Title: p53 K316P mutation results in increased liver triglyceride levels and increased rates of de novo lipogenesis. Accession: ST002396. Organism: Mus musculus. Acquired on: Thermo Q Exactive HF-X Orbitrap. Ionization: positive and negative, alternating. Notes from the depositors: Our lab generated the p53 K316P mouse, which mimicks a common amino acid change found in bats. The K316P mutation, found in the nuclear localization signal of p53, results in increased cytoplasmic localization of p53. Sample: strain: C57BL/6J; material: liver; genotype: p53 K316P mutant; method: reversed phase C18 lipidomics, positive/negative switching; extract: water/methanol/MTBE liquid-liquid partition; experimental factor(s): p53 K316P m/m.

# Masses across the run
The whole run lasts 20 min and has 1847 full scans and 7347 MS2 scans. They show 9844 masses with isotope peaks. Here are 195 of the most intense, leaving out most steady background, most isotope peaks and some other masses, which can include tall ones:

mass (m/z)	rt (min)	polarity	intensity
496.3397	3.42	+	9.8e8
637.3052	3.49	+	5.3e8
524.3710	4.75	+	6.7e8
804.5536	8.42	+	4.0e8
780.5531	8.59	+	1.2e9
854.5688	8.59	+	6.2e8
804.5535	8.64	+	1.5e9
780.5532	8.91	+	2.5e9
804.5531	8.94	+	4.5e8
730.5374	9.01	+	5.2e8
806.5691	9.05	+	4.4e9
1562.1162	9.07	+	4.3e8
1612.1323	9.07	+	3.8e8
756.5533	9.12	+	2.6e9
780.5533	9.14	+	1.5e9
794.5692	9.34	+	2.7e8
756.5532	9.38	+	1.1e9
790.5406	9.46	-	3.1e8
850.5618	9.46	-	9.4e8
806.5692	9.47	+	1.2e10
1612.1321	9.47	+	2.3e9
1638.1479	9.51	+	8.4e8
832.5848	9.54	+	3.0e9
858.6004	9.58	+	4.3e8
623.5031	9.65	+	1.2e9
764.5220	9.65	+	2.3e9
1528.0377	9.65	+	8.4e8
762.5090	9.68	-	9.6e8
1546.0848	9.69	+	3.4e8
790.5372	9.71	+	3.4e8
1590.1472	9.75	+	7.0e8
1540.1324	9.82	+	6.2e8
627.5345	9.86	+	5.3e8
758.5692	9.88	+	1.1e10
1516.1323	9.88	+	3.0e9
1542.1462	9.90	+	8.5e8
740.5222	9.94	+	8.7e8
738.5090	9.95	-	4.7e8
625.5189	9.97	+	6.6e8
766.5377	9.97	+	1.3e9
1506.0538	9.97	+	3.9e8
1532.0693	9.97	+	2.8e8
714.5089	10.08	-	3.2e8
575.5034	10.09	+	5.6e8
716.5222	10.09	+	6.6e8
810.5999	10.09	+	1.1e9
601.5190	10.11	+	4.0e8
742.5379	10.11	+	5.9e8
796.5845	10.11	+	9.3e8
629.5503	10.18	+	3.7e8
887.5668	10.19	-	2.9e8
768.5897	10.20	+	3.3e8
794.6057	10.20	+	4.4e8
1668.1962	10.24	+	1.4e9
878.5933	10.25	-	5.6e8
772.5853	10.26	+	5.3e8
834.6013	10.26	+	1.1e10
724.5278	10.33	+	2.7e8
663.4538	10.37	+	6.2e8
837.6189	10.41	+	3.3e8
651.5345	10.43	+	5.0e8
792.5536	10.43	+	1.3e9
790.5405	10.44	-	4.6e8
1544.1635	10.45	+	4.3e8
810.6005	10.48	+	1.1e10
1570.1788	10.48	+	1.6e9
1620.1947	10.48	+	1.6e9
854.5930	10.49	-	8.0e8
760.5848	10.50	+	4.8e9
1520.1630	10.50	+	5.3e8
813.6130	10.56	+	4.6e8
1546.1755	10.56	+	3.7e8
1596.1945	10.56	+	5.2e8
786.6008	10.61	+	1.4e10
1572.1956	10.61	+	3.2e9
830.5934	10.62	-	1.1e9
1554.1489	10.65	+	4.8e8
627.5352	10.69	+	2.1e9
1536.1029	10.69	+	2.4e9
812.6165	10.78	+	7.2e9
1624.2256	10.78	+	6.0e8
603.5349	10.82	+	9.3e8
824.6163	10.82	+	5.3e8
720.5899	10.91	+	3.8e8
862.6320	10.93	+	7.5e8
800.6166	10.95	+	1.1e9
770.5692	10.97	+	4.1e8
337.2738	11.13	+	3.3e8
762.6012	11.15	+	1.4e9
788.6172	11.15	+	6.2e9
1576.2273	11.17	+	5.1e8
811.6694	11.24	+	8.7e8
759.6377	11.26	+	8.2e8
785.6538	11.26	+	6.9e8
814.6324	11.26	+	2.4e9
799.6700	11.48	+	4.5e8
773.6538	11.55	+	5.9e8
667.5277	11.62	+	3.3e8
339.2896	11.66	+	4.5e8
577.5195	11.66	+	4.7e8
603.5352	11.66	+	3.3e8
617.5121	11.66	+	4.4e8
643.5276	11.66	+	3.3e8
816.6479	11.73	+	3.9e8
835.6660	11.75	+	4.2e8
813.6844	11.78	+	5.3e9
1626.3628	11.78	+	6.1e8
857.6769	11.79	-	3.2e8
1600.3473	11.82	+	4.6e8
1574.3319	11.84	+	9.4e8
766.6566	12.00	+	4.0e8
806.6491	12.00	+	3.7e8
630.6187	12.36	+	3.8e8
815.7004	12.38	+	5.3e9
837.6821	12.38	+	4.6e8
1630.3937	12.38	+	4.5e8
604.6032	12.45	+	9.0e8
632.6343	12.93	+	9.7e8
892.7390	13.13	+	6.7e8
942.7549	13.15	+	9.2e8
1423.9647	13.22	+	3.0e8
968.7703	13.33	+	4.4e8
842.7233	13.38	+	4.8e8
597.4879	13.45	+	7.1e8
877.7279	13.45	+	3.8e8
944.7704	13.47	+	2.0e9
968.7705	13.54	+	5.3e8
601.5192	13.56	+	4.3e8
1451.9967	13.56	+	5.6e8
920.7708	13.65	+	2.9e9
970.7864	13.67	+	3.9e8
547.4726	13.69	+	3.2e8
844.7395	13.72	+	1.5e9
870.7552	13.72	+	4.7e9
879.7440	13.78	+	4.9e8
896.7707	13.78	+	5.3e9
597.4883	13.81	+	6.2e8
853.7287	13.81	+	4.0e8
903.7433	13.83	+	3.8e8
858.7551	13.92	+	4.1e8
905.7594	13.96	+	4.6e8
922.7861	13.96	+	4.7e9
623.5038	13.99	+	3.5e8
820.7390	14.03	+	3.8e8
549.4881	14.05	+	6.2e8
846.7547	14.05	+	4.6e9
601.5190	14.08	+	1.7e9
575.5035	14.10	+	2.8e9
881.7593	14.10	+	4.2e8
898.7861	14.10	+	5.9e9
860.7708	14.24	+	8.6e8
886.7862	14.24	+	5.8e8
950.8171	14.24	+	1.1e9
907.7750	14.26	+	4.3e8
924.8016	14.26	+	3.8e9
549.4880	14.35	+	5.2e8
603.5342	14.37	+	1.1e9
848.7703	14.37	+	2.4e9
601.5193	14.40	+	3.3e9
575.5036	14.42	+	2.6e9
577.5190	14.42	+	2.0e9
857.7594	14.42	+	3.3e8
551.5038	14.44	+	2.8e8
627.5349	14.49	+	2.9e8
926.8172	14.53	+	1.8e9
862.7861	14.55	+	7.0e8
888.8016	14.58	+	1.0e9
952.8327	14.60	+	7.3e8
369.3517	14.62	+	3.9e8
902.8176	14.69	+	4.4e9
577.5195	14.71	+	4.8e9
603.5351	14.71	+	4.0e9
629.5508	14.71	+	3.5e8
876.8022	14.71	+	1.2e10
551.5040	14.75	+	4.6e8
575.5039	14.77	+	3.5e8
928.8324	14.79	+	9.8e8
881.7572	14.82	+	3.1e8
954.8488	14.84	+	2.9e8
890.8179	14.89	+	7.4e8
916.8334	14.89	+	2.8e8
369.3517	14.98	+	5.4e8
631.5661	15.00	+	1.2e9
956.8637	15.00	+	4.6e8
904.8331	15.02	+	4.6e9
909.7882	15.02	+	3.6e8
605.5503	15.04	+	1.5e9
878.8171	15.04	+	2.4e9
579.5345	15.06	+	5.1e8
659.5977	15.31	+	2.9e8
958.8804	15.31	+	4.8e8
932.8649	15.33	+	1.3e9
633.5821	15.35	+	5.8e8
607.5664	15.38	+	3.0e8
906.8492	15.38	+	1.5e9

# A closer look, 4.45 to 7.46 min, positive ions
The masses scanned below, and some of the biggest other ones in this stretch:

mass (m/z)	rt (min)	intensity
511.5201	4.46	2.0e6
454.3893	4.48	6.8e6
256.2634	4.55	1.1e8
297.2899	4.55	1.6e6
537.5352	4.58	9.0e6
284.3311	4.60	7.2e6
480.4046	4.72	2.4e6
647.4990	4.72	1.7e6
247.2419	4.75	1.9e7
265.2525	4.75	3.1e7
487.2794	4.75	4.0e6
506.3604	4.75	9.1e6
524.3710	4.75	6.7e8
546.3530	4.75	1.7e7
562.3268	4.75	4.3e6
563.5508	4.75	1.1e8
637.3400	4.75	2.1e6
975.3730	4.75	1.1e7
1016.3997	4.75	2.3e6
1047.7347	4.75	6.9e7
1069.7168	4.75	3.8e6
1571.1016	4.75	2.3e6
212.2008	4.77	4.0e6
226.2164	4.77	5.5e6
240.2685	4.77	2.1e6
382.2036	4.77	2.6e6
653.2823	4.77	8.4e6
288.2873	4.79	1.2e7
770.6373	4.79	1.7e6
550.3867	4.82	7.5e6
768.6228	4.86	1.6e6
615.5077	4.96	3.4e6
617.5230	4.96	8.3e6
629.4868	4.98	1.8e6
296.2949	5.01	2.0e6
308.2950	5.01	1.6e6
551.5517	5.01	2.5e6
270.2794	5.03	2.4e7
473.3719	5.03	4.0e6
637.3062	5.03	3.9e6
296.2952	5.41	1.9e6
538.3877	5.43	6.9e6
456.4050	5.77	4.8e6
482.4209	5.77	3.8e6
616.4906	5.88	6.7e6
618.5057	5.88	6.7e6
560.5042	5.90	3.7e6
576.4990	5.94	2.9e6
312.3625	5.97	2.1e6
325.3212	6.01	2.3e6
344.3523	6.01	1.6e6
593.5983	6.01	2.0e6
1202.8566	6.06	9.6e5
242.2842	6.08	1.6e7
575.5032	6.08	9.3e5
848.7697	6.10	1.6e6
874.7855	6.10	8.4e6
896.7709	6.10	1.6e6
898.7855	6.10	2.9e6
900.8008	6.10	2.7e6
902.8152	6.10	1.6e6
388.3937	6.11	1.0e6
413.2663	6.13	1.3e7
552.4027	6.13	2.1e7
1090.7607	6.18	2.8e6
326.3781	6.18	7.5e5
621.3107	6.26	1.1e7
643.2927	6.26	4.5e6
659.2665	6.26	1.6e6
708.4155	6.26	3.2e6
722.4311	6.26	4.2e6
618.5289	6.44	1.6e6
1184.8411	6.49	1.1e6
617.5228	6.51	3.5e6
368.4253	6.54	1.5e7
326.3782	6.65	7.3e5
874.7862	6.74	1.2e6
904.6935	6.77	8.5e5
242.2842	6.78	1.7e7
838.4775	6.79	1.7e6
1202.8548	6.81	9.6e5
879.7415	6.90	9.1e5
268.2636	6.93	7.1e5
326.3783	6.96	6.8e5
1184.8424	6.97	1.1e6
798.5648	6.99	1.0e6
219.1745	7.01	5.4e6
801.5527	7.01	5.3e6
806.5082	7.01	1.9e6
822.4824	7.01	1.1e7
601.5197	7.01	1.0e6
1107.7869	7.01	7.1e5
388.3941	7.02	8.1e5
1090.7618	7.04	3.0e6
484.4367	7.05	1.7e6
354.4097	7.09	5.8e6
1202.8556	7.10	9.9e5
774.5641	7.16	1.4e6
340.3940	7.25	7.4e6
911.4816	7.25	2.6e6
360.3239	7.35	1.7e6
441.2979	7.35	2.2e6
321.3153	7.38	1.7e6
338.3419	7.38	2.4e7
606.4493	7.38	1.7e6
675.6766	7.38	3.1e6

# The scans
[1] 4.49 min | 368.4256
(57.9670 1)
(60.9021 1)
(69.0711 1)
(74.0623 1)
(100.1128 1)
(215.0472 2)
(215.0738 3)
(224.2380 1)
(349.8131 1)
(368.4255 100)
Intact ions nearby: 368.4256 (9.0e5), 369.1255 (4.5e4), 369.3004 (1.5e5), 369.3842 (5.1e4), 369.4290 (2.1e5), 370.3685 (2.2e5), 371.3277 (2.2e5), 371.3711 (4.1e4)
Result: Tentative composition C25H54N+.

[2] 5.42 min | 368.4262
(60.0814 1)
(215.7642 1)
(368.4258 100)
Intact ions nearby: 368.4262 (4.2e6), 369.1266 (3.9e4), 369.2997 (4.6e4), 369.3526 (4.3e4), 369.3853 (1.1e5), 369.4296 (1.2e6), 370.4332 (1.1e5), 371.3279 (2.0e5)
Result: Tentative composition C25H54N+. This scan alone may not settle the call.

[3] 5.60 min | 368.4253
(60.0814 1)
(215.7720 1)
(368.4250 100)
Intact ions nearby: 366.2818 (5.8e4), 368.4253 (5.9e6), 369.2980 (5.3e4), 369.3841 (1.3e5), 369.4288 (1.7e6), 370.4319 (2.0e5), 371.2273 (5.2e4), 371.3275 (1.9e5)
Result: Tentative composition C25H54N+. This scan alone may not settle the call.

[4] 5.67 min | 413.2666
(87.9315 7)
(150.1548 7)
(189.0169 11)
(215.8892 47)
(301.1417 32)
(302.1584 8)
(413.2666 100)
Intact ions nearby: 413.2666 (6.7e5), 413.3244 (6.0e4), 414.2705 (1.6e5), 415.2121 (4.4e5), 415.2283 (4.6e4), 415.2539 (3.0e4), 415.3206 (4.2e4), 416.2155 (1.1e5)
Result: Tentative composition C24H38NaO4+.

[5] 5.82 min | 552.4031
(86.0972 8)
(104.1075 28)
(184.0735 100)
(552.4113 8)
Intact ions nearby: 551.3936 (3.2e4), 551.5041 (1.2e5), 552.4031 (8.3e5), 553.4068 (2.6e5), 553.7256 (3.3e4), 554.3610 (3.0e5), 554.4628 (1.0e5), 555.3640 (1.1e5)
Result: Fragments are those of a lysophosphatidylcholine. Mass fits LPC 20:0, C28H58NO7P, as [M+H]+. The spectrum gives chain length, not branching or attachment site.

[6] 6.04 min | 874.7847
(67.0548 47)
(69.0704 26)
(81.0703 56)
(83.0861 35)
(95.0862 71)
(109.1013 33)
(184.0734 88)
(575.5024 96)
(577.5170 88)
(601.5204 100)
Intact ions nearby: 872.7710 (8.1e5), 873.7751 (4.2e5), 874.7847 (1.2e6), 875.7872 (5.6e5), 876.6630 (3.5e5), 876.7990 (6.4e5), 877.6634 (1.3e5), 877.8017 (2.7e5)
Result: Assigned product ions: 601.5204 C39H69O4+, 95.0862 C7H11+, 81.0703 C6H9+. Level 3: TG 52:3 | C55H100O6 | [M+NH4]+.

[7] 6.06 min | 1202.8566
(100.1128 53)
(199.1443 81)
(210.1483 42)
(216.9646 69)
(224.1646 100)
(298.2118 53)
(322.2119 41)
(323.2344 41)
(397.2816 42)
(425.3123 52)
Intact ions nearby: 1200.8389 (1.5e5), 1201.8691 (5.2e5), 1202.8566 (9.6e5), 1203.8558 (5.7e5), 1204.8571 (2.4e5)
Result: Low-mass fragments fit 100.1128 C6H14N+. No formula scored well. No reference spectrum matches.

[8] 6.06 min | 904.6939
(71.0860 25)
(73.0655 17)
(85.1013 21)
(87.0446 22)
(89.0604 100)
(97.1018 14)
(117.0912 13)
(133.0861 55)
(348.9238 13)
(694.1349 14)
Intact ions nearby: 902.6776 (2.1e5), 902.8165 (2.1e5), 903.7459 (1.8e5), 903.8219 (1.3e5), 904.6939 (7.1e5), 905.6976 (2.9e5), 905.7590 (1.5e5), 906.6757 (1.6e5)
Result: Fragments: 133.0861 C6H13O3+, 89.0604 C4H9O2+, 71.0860 C5H11+. Ion C46H98NO15+, likely [M+NH4]+ of C46H94O15; structure open. Class: Organooxygen compounds.
Structure candidates for C46H94O15 [M+NH4]+, most likely first:
  CCCCCCCCCCCCCCCCCCOCCOCCOCCOCCOCCOCCOCCOCCOCCOCCOCCOCCOCCOCCO (49%)
  something else (51%)

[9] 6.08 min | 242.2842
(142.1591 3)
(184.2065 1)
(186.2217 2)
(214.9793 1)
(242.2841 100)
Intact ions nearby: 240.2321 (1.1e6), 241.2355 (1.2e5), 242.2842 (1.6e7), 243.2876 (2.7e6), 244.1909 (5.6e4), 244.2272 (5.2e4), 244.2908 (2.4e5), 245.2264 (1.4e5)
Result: Losses from the precursor: C4H8 to 186.2217. Fragment formulas: 186.2217 C12H28N+, 184.2065 C12H26N+, 142.1591 C9H20N+. Tentatively Tetrabutylammonium, CCCC[N+](CCCC)(CCCC)CCCC (C16H36N, [M]+). Class: Organonitrogen compounds.
Structure candidates for C16H36N [M]+, most likely first:
  Tetrabutylammonium, CCCC[N+](CCCC)(CCCC)CCCC (68%)
  dibutyl-ethyl-hexylazanium, CCCCCC[N+](CC)(CCCC)CCCC (3%)
  something else (29%)

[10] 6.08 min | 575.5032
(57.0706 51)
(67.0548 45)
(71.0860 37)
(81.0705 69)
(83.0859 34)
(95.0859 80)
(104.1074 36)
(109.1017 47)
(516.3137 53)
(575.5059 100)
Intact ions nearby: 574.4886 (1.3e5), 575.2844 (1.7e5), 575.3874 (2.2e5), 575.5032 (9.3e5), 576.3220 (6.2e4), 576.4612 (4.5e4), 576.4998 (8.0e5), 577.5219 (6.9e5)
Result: Low-mass fragments fit 109.1017 C8H13+, 95.0859 C7H11+, 81.0705 C6H9+, 67.0548 C5H7+, 57.0706 C4H9+. No formula scored well. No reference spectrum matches.

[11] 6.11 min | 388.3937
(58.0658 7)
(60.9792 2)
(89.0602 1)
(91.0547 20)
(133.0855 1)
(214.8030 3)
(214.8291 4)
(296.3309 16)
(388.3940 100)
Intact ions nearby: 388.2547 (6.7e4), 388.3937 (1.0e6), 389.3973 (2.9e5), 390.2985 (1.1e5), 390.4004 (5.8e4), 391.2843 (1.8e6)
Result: Fragment formulas: 91.0547 C7H7+, 58.0658 C3H8N+. [M]+ of C27H50N: N-Benzyldimethylstearyl ammonium, CCCCCCCCCCCCCCCCCC[N+](C)(C)Cc1ccccc1, or an isomer much like it.

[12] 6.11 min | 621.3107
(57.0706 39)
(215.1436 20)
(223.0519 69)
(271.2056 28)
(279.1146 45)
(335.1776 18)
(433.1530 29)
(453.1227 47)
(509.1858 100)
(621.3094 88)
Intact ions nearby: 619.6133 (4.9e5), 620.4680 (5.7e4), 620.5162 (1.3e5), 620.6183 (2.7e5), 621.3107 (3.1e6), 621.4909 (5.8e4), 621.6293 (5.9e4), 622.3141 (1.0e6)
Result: Ion C33H51O7P2+, likely [M+H]+ of C33H50O7P2; structure open.

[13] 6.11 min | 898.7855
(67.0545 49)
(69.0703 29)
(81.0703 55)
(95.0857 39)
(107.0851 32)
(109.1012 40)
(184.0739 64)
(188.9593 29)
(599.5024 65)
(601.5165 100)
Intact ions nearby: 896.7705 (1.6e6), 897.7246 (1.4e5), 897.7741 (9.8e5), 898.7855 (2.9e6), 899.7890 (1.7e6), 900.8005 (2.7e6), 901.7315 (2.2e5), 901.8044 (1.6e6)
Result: Low-mass fragments fit 109.1012 C8H13+, 95.0857 C7H11+, 81.0703 C6H9+, 69.0703 C5H9+, 67.0545 C5H7+. No formula scored well. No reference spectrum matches.

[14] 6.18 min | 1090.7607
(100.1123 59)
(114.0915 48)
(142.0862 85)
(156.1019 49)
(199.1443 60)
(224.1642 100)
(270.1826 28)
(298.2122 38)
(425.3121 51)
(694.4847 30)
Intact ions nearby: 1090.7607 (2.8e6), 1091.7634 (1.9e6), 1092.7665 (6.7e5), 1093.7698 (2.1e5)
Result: Assigned product ions: 199.1443 C10H19N2O2+, 142.0862 C7H12NO2+. Ion C55H100N11O11+, likely [M+H]+ of C55H99N11O11; structure open.
Structure candidates for C55H99N11O11 [M+H]+, most likely first:
  CCC1NC(=O)CN(C)C(=O)C(C(C)C)N(C)C(=O)C(CC(C)C)N(C)C(=O)C(CC(C)C)N(C)C(=O)C(C)NC(=O)C(C)NC(=O)C(CC(C)C)N(C)C(=O)C(C(C)C)NC(=O)C(CC(C)C)N(C)C(=O)CN(C)C1=O (17%)
  something else (83%)

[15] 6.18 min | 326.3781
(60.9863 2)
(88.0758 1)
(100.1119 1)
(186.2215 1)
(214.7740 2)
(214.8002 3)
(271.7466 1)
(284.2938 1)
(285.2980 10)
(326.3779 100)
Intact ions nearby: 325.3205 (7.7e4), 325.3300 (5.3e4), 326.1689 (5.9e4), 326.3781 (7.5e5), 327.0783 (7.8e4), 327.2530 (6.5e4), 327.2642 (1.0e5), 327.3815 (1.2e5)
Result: Tentative composition C22H48N+.

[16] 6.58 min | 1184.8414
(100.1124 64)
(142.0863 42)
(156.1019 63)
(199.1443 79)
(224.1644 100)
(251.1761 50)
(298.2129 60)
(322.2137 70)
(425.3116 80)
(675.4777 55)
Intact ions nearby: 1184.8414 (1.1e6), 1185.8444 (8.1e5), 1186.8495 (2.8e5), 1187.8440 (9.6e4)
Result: [M+H]+ of C62H109N11O11; a weak lead is CC=CCC(C)C=C1C(=O)NC(CC)C(=O)N(C)CC(=O)N(C)C(CC(C)C)C(=O)NC(C(C)C)C(=O)N(C)C(CC(C)C)C(=O)NC(C)C(=O)NC(C)C(=O)N(C)C(CC(C)C)C(=O)N(C)C(CC(C)C)C(=O)N(C)C(C(C)C)C(=O)N1C or something close to it.
Structure candidates, most likely first:
  CC=CCC(C)C=C1C(=O)NC(CC)C(=O)N(C)CC(=O)N(C)C(CC(C)C)C(=O)NC(C(C)C)C(=O)N(C)C(CC(C)C)C(=O)NC(C)C(=O)NC(C)C(=O)N(C)C(CC(C)C)C(=O)N(C)C(CC(C)C)C(=O)N(C)C(C(C)C)C(=O)N1C as [M+H]+ (21%)
  CC=CCC(C)C1CC(C)C2C(=O)N(C)C1C(=O)NC(CC)C(=O)N(C)CC(=O)N(C)C(CC(C)C)C(=O)NC(C(C)C)C(=O)N(C)C(CC(C)C)C(=O)NC(C)C(=O)NC(C)C(=O)N(C)C(CC(C)C)C(=O)N(C)C(CC(C)C)C(=O)N2C as [M+H]+ (5%)
  Isocyclosporin A, CC=CCC(C)C1OC(=O)C(C(C)C)N(C)C(=O)C(CC(C)C)N(C)C(=O)C(CC(C)C)N(C)C(=O)C(C)NC(=O)C(C)NC(=O)C(CC(C)C)N(C)C(=O)C(C(C)C)NC(=O)C(CC(C)C)N(C)C(=O)CN(C)C(=O)C(CC)NC(=O)C1NC as [M+H-H2O]+ (3%)
  something else (71%)

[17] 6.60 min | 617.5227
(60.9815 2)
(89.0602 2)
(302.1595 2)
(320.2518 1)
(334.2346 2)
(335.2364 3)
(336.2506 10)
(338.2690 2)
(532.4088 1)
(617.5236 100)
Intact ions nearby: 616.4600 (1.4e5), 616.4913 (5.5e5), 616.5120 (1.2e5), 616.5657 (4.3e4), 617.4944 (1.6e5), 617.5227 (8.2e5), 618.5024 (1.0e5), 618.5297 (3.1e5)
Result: Low-mass fragments fit 89.0602 C4H9O2+. Commonly read as 89.0602 (polyethylene glycol unit), though other structures fit. No formula scored well. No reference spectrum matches.

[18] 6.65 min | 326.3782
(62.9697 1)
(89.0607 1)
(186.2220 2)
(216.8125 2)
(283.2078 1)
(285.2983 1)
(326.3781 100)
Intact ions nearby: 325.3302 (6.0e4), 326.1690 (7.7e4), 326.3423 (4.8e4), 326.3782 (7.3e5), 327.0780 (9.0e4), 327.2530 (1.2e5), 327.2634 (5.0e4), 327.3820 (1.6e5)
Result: Tentative composition C22H48N+.

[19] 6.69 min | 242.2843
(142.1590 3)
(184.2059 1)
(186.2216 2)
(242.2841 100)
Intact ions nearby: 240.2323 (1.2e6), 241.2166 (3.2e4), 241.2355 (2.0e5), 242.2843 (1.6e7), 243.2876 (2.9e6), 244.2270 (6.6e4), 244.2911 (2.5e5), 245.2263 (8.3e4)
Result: Losses from the precursor: C4H8 to 186.2216. Assigned product ions: 186.2216 C12H28N+, 184.2059 C12H26N+, 142.1590 C9H20N+. [M]+ of C16H36N; probably Tetrabutylammonium, CCCC[N+](CCCC)(CCCC)CCCC or a near isomer.
Structure candidates for C16H36N [M]+, most likely first:
  Tetrabutylammonium, CCCC[N+](CCCC)(CCCC)CCCC (48%)
  something else (52%)

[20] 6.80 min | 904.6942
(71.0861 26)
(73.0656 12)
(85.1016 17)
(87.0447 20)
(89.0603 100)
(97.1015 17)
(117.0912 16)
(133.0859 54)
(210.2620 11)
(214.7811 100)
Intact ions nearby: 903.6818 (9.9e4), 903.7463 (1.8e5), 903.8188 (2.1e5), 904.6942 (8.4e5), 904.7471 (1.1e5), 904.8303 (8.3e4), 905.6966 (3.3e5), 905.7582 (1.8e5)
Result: Ion C46H98NO15+, likely [M+NH4]+ of C46H94O15; structure open.
Structure candidates for C46H94O15 [M+NH4]+, most likely first:
  CCCCCCCCCCCCCCCCCCOCCOCCOCCOCCOCCOCCOCCOCCOCCOCCOCCOCCOCCOCCO (49%)
  something else (51%)

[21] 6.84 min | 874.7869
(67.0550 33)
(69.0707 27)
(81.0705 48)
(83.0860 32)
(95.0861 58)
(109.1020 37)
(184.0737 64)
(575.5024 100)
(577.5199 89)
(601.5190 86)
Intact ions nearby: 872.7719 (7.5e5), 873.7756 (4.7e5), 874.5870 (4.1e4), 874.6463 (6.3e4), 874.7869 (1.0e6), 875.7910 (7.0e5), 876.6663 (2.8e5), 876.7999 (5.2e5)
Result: triacylglycerol; TG 52:3; C55H100O6; [M+NH4]+.

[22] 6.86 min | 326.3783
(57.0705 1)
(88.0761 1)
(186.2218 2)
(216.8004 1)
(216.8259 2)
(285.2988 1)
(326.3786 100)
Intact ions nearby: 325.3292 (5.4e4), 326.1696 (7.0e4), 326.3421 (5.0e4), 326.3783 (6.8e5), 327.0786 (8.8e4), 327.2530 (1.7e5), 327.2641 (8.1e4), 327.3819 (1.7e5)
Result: The ion is C22H48N+.

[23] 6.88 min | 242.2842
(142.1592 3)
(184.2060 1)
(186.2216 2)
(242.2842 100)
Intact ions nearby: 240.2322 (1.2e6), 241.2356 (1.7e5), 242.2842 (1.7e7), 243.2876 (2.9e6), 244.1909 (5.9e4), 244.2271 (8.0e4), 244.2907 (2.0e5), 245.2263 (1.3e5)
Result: Losses from the precursor: C4H8 to 186.2216. Assigned product ions: 186.2216 C12H28N+, 142.1592 C9H20N+. [M]+ of C16H36N; probably Tetrabutylammonium, CCCC[N+](CCCC)(CCCC)CCCC or a near isomer.
Structure candidates for C16H36N [M]+, most likely first:
  Tetrabutylammonium, CCCC[N+](CCCC)(CCCC)CCCC (48%)
  something else (52%)

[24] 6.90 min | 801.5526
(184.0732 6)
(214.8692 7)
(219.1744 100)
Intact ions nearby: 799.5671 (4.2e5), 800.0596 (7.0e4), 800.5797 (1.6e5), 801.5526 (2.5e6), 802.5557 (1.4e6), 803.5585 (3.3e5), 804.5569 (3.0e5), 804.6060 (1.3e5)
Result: Tentatively Irganox 3114, CC(C)(C)c1cc(Cn2c(=O)n(Cc3cc(C(C)(C)C)c(O)c(C(C)(C)C)c3)c(=O)n(Cc3cc(C(C)(C)C)c(O)c(C(C)(C)C)c3)c2=O)cc(C(C)(C)C)c1O (C48H69N3O6, [M+NH4]+).
Structure candidates for C48H69N3O6 [M+NH4]+, most likely first:
  Irganox 3114, CC(C)(C)c1cc(Cn2c(=O)n(Cc3cc(C(C)(C)C)c(O)c(C(C)(C)C)c3)c(=O)n(Cc3cc(C(C)(C)C)c(O)c(C(C)(C)C)c3)c2=O)cc(C(C)(C)C)c1O (65%)
  something else (35%)

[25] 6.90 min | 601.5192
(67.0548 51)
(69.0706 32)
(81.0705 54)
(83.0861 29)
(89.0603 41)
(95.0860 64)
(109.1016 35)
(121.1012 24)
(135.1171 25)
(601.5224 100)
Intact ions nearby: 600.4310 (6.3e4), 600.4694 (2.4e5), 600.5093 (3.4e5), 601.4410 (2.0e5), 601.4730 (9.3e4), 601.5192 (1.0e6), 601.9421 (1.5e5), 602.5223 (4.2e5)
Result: Ion C39H69O4+, likely [M+H-H2O]+ of C39H70O5; structure open. Class: Glycerolipids.

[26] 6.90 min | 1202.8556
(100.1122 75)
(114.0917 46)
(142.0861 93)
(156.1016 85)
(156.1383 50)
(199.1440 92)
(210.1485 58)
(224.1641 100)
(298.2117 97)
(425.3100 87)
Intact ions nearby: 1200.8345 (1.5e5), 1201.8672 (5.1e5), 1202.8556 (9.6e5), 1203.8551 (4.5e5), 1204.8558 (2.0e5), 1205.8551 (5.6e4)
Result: Ion C62H112N11O12+, likely [M+H]+ of C62H111N11O12; structure open. Class: Peptidomimetics. This scan alone may not settle the call.

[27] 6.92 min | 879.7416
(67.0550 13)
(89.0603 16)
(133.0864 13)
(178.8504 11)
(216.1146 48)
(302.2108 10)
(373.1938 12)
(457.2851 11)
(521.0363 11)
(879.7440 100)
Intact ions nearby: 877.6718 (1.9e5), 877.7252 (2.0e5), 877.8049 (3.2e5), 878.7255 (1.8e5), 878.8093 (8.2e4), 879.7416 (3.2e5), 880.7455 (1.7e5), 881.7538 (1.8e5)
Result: Ion C55H100NaO6+, likely [M+Na]+ of C55H100O6; structure open. This scan alone may not settle the call.

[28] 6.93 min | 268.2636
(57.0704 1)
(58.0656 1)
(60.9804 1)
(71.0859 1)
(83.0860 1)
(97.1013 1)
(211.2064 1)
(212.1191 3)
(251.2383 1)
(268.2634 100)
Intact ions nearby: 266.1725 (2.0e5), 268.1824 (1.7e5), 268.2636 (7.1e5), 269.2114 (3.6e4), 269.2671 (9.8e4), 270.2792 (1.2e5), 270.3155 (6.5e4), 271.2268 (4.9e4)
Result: Losses from the precursor: NH3 to 251.2383. Assigned product ions: 211.2064 C14H27O+, 57.0704 C4H9+. The ion is C17H34NO+.

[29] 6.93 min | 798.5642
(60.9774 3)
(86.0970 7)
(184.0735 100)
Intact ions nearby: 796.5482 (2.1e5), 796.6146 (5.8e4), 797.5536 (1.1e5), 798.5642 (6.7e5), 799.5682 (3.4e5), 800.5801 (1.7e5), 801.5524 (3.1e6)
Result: Lipid PC 36:4;O (C44H80NO9P, [M+H]+); chains and positions are not fixed.

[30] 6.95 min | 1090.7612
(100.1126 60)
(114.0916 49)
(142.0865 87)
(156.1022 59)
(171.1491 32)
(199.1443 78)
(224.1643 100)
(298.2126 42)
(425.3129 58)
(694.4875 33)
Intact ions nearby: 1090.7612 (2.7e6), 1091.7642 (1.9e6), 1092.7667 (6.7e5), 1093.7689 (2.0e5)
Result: Ion C55H100N11O11+, likely [M+H]+ of C55H99N11O11; structure open.
Structure candidates for C55H99N11O11 [M+H]+, most likely first:
  CCC1NC(=O)CN(C)C(=O)C(C(C)C)N(C)C(=O)C(CC(C)C)N(C)C(=O)C(CC(C)C)N(C)C(=O)C(C)NC(=O)C(C)NC(=O)C(CC(C)C)N(C)C(=O)C(C(C)C)NC(=O)C(CC(C)C)N(C)C(=O)CN(C)C1=O (17%)
  something else (83%)

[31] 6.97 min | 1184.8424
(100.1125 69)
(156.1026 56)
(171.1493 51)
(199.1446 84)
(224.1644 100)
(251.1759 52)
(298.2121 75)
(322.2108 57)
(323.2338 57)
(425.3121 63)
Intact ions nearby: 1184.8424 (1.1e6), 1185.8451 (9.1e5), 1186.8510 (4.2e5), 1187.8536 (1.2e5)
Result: Fragment formulas: 323.2338 C18H31N2O3+, 199.1446 C10H19N2O2+, 100.1125 C6H14N+. [M+H]+ of C62H109N11O11; a weak lead is CC=CCC(C)C=C1C(=O)NC(CC)C(=O)N(C)CC(=O)N(C)C(CC(C)C)C(=O)NC(C(C)C)C(=O)N(C)C(CC(C)C)C(=O)NC(C)C(=O)NC(C)C(=O)N(C)C(CC(C)C)C(=O)N(C)C(CC(C)C)C(=O)N(C)C(C(C)C)C(=O)N1C or something close to it.
Structure candidates, most likely first:
  CC=CCC(C)C=C1C(=O)NC(CC)C(=O)N(C)CC(=O)N(C)C(CC(C)C)C(=O)NC(C(C)C)C(=O)N(C)C(CC(C)C)C(=O)NC(C)C(=O)NC(C)C(=O)N(C)C(CC(C)C)C(=O)N(C)C(CC(C)C)C(=O)N(C)C(C(C)C)C(=O)N1C as [M+H]+ (21%)
  CC=CCC(C)C1CC(C)C2C(=O)N(C)C1C(=O)NC(CC)C(=O)N(C)CC(=O)N(C)C(CC(C)C)C(=O)NC(C(C)C)C(=O)N(C)C(CC(C)C)C(=O)NC(C)C(=O)NC(C)C(=O)N(C)C(CC(C)C)C(=O)N(C)C(CC(C)C)C(=O)N2C as [M+H]+ (5%)
  Isocyclosporin A, CC=CCC(C)C1OC(=O)C(C(C)C)N(C)C(=O)C(CC(C)C)N(C)C(=O)C(CC(C)C)N(C)C(=O)C(C)NC(=O)C(C)NC(=O)C(CC(C)C)N(C)C(=O)C(C(C)C)NC(=O)C(CC(C)C)N(C)C(=O)CN(C)C(=O)C(CC)NC(=O)C1NC as [M+H-H2O]+ (3%)
  something else (71%)

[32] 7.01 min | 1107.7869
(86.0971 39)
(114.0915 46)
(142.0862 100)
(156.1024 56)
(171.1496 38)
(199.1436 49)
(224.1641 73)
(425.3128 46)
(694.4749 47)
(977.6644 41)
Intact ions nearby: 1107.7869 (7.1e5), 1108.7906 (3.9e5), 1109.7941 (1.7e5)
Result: Tentative composition C55H103N12O11+. Another ion of the same compound would help confirm this.

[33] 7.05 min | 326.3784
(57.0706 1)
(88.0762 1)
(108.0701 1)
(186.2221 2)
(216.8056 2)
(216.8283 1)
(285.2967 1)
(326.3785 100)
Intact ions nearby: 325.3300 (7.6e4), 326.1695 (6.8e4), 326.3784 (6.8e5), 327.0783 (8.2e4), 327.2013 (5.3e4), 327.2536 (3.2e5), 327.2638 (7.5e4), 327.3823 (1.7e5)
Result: Fragment formulas: 186.2221 C12H28N+, 57.0706 C4H9+. The ion is C22H48N+.

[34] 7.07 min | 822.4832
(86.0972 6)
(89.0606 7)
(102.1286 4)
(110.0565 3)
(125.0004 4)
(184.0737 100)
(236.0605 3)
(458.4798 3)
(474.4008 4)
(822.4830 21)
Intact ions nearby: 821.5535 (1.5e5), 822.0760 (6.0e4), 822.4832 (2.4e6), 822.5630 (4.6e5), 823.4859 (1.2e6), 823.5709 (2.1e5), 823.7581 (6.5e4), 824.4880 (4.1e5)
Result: Comes out with scan 24, and together they fit one molecule, C48H69N3O6, as [M+NH4]+ there and [M+K]+ here. From this scan alone: Low-mass fragments fit 89.0606 C4H9O2+, 86.0972 C5H12N+. No formula scored well. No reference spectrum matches.

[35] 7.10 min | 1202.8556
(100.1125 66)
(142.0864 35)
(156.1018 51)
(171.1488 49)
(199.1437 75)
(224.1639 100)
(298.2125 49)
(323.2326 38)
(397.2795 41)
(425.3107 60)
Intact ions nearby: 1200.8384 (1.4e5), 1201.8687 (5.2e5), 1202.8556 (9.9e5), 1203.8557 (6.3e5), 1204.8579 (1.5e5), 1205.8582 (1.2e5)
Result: Ion C62H112N11O12+, likely [M+H]+ of C62H111N11O12; structure open. Class: Peptidomimetics. This scan alone may not settle the call.

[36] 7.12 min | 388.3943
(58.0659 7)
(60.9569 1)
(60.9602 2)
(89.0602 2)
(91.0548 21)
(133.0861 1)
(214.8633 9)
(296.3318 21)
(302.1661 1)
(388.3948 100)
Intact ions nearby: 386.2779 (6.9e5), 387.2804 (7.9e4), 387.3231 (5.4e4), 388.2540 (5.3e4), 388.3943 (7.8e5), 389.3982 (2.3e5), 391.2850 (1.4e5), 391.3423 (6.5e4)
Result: Low-mass fragments fit 133.0861 C6H13O3+, 91.0548 C7H7+, 89.0602 C4H9O2+, 58.0659 C3H8N+. Commonly read as 91.0548 (benzyl or tropylium), though other structures fit. No formula scored well. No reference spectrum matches.

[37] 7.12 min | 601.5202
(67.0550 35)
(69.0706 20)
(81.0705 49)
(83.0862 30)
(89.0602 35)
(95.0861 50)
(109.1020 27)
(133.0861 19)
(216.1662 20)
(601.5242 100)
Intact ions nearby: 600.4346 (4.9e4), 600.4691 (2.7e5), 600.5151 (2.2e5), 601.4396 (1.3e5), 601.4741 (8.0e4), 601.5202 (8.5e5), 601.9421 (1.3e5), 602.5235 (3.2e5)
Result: Tentative composition C39H69O4+.

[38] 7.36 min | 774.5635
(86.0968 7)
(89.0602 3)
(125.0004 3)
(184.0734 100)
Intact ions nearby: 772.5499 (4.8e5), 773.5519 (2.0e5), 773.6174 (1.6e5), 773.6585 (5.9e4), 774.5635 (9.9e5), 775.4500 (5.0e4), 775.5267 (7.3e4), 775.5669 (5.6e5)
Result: Fragment formulas: 184.0734 C5H15NO4P+, 86.0968 C5H12N+. Ion C42H81NO9P+, likely [M+H]+ of C42H80NO9P; structure open.

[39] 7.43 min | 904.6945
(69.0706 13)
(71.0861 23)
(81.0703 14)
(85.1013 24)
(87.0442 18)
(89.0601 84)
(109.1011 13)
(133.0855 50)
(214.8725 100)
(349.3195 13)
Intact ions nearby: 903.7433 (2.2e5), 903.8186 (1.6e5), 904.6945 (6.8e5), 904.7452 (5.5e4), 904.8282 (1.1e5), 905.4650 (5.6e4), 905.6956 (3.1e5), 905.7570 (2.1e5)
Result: Ion C46H98NO15+, likely [M+NH4]+ of C46H94O15; structure open. This scan alone may not settle the call.
Structure candidates for C46H94O15 [M+NH4]+, most likely first:
  CCCCCCCCCCCCCCCCCCOCCOCCOCCOCCOCCOCCOCCOCCOCCOCCOCCOCCOCCOCCO (40%)
  something else (60%)

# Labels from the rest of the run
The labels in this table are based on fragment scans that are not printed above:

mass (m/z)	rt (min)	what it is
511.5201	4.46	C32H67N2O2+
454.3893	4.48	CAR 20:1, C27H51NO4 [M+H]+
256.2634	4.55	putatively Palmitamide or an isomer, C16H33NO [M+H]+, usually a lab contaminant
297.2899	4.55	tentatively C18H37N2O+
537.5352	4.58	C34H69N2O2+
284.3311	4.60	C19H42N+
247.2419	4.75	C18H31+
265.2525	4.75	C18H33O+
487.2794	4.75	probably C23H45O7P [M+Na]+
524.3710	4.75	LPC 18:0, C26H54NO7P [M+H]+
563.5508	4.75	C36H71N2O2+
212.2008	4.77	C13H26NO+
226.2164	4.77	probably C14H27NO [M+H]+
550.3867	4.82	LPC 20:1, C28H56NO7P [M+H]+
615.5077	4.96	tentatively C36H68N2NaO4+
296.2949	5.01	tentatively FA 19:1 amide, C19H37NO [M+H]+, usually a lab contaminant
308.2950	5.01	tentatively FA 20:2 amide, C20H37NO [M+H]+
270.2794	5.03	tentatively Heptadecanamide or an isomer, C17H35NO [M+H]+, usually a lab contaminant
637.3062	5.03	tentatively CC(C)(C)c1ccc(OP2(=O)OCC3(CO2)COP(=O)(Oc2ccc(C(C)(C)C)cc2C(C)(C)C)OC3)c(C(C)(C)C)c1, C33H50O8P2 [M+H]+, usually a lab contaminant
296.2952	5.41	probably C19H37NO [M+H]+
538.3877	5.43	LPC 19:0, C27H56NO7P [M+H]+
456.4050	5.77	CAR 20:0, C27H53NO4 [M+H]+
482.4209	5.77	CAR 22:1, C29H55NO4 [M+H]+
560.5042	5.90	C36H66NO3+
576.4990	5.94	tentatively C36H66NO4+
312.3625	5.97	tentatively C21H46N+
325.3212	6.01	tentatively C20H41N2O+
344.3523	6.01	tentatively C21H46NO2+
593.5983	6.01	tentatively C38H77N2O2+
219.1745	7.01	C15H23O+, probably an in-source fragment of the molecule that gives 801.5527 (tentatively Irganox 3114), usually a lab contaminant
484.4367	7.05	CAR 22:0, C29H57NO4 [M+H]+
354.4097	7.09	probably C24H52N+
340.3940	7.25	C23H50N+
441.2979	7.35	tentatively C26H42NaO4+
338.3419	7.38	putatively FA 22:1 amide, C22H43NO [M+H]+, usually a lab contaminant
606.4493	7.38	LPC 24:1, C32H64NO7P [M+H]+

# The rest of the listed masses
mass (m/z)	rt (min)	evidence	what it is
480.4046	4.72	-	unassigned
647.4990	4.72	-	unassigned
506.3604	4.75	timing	probably [M+H-H2O]+ of the molecule that gives 524.3710 (LPC 18:0)
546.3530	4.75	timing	probably [M+Na]+ of the molecule that gives 524.3710 (LPC 18:0)
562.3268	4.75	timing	probably [M+K]+ of the molecule that gives 524.3710 (LPC 18:0)
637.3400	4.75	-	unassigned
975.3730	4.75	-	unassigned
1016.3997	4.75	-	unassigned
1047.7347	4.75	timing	probably [2M+H]+ of the molecule that gives 524.3710 (LPC 18:0)
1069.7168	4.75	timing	probably [2M+Na]+ of the molecule that gives 524.3710 (LPC 18:0)
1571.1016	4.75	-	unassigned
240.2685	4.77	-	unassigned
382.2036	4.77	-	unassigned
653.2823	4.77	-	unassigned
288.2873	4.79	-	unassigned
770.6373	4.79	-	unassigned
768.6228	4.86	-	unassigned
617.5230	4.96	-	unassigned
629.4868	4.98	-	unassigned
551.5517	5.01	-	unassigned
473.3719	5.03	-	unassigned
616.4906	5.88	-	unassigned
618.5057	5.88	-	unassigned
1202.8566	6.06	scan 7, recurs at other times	unassigned (perhaps background, or a peak's tail)
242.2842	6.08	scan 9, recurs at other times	tentatively Tetrabutylammonium, C16H36N [M]+, usually a lab contaminant (perhaps background, or a peak's tail)
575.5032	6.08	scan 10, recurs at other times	unassigned (perhaps background, or a peak's tail)
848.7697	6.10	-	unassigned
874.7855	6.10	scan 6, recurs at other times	TG 52:3, C55H100O6 [M+NH4]+ (perhaps background, or a peak's tail)
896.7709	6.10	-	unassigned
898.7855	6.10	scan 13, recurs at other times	unassigned (perhaps background, or a peak's tail)
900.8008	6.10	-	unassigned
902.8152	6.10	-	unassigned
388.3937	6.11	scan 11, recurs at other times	N-Benzyldimethylstearyl ammonium or an isomer, C27H50N [M]+, usually a lab contaminant (perhaps background, or a peak's tail)
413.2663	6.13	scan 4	tentatively C24H38NaO4+
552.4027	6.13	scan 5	LPC 20:0, C28H58NO7P [M+H]+
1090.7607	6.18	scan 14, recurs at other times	probably C55H99N11O11 [M+H]+ (perhaps background, or a peak's tail)
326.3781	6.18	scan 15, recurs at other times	tentatively C22H48N+ (perhaps background, or a peak's tail)
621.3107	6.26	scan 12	probably C33H50O7P2 [M+H]+
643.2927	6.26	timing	probably [M+Na]+ of the molecule that gives 621.3107 (C33H50O7P2)
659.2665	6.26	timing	probably [M+K]+ of the molecule that gives 621.3107 (C33H50O7P2)
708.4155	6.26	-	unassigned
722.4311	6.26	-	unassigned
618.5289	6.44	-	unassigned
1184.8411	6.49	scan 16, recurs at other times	tentatively CC=CCC(C)C=C1C(=O)NC(CC)C(=O)N(C)CC(=O)N(C)C(CC(C)C)C(=O)NC(C(C)C)C(=O)N(C)C(CC(C)C)C(=O)NC(C)C(=O)NC(C)C(=O)N(C)C(CC(C)C)C(=O)N(C)C(CC(C)C)C(=O)N(C)C(C(C)C)C(=O)N1C or an isomer, C62H109N11O11 [M+H]+ (perhaps background, or a peak's tail)
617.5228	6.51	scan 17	unassigned
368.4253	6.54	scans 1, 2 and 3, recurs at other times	tentatively C25H54N+ (perhaps background, or a peak's tail)
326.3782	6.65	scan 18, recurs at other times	tentatively C22H48N+ (perhaps background, or a peak's tail)
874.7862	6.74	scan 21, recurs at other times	TG 52:3, C55H100O6 [M+NH4]+ (perhaps background, or a peak's tail)
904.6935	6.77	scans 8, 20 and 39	probably C46H94O15 [M+NH4]+
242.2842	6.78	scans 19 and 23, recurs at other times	likely Tetrabutylammonium or an isomer, C16H36N [M]+, usually a lab contaminant (perhaps background, or a peak's tail)
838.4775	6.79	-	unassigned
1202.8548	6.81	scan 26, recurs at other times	probably C62H111N11O12 [M+H]+ (perhaps background, or a peak's tail)
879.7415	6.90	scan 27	probably C55H100O6 [M+Na]+
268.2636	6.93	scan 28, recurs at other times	C17H34NO+ (perhaps background, or a peak's tail)
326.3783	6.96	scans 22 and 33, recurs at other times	probably C22H48N+ (perhaps background, or a peak's tail)
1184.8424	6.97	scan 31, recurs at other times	tentatively CC=CCC(C)C=C1C(=O)NC(CC)C(=O)N(C)CC(=O)N(C)C(CC(C)C)C(=O)NC(C(C)C)C(=O)N(C)C(CC(C)C)C(=O)NC(C)C(=O)NC(C)C(=O)N(C)C(CC(C)C)C(=O)N(C)C(CC(C)C)C(=O)N(C)C(C(C)C)C(=O)N1C or an isomer, C62H109N11O11 [M+H]+ (perhaps background, or a peak's tail)
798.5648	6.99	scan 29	PC 36:4;O, C44H80NO9P [M+H]+
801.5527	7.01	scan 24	tentatively Irganox 3114, C48H69N3O6 [M+NH4]+, usually a lab contaminant
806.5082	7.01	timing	probably [M+Na]+ of the molecule that gives 801.5527 (tentatively Irganox 3114), usually a lab contaminant
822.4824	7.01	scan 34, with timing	probably [M+K]+ of the molecule that gives 801.5527 (tentatively Irganox 3114), usually a lab contaminant
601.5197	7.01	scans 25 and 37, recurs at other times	probably C39H70O5 [M+H-H2O]+ (perhaps background, or a peak's tail)
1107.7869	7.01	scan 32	tentatively C55H103N12O11+
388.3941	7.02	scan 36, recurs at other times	unassigned (perhaps background, or a peak's tail)
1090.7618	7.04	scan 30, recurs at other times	probably C55H99N11O11 [M+H]+ (perhaps background, or a peak's tail)
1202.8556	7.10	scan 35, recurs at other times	probably C62H111N11O12 [M+H]+ (perhaps background, or a peak's tail)
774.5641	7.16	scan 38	probably C42H80NO9P [M+H]+
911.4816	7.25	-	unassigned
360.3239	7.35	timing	probably [M+Na]+ of the molecule that gives 338.3419 (putatively FA 22:1 amide), usually a lab contaminant
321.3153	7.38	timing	probably [M+H-NH3]+ of the molecule that gives 338.3419 (putatively FA 22:1 amide), usually a lab contaminant
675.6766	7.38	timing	probably [2M+H]+ of the molecule that gives 338.3419 (putatively FA 22:1 amide), usually a lab contaminant

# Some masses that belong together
- At 4.75 min, 6 masses probably come from one molecule, LPC 18:0 (C26H54NO7P): 524.3710 [M+H]+, 546.3530 [M+Na]+, 562.3268 [M+K]+, 506.3604 [M+H-H2O]+, 1047.7347 [2M+H]+ and 1069.7168 [2M+Na]+.
- At 6.26 min, 3 masses probably come from one molecule, C33H50O7P2: 621.3107 [M+H]+, 643.2927 [M+Na]+ and 659.2665 [M+K]+.
- At 7.01 min, 4 masses probably come from one molecule, tentatively Irganox 3114 (C48H69N3O6), usually a lab contaminant: 801.5527 [M+NH4]+, 806.5082 [M+Na]+, 822.4824 [M+K]+ and 219.1745 fragment.
- At 7.38 min, 4 masses probably come from one molecule, putatively FA 22:1 amide (C22H43NO), usually a lab contaminant: 338.3419 [M+H]+, 360.3239 [M+Na]+, 675.6766 [2M+H]+ and 321.3153 [M+H-NH3]+.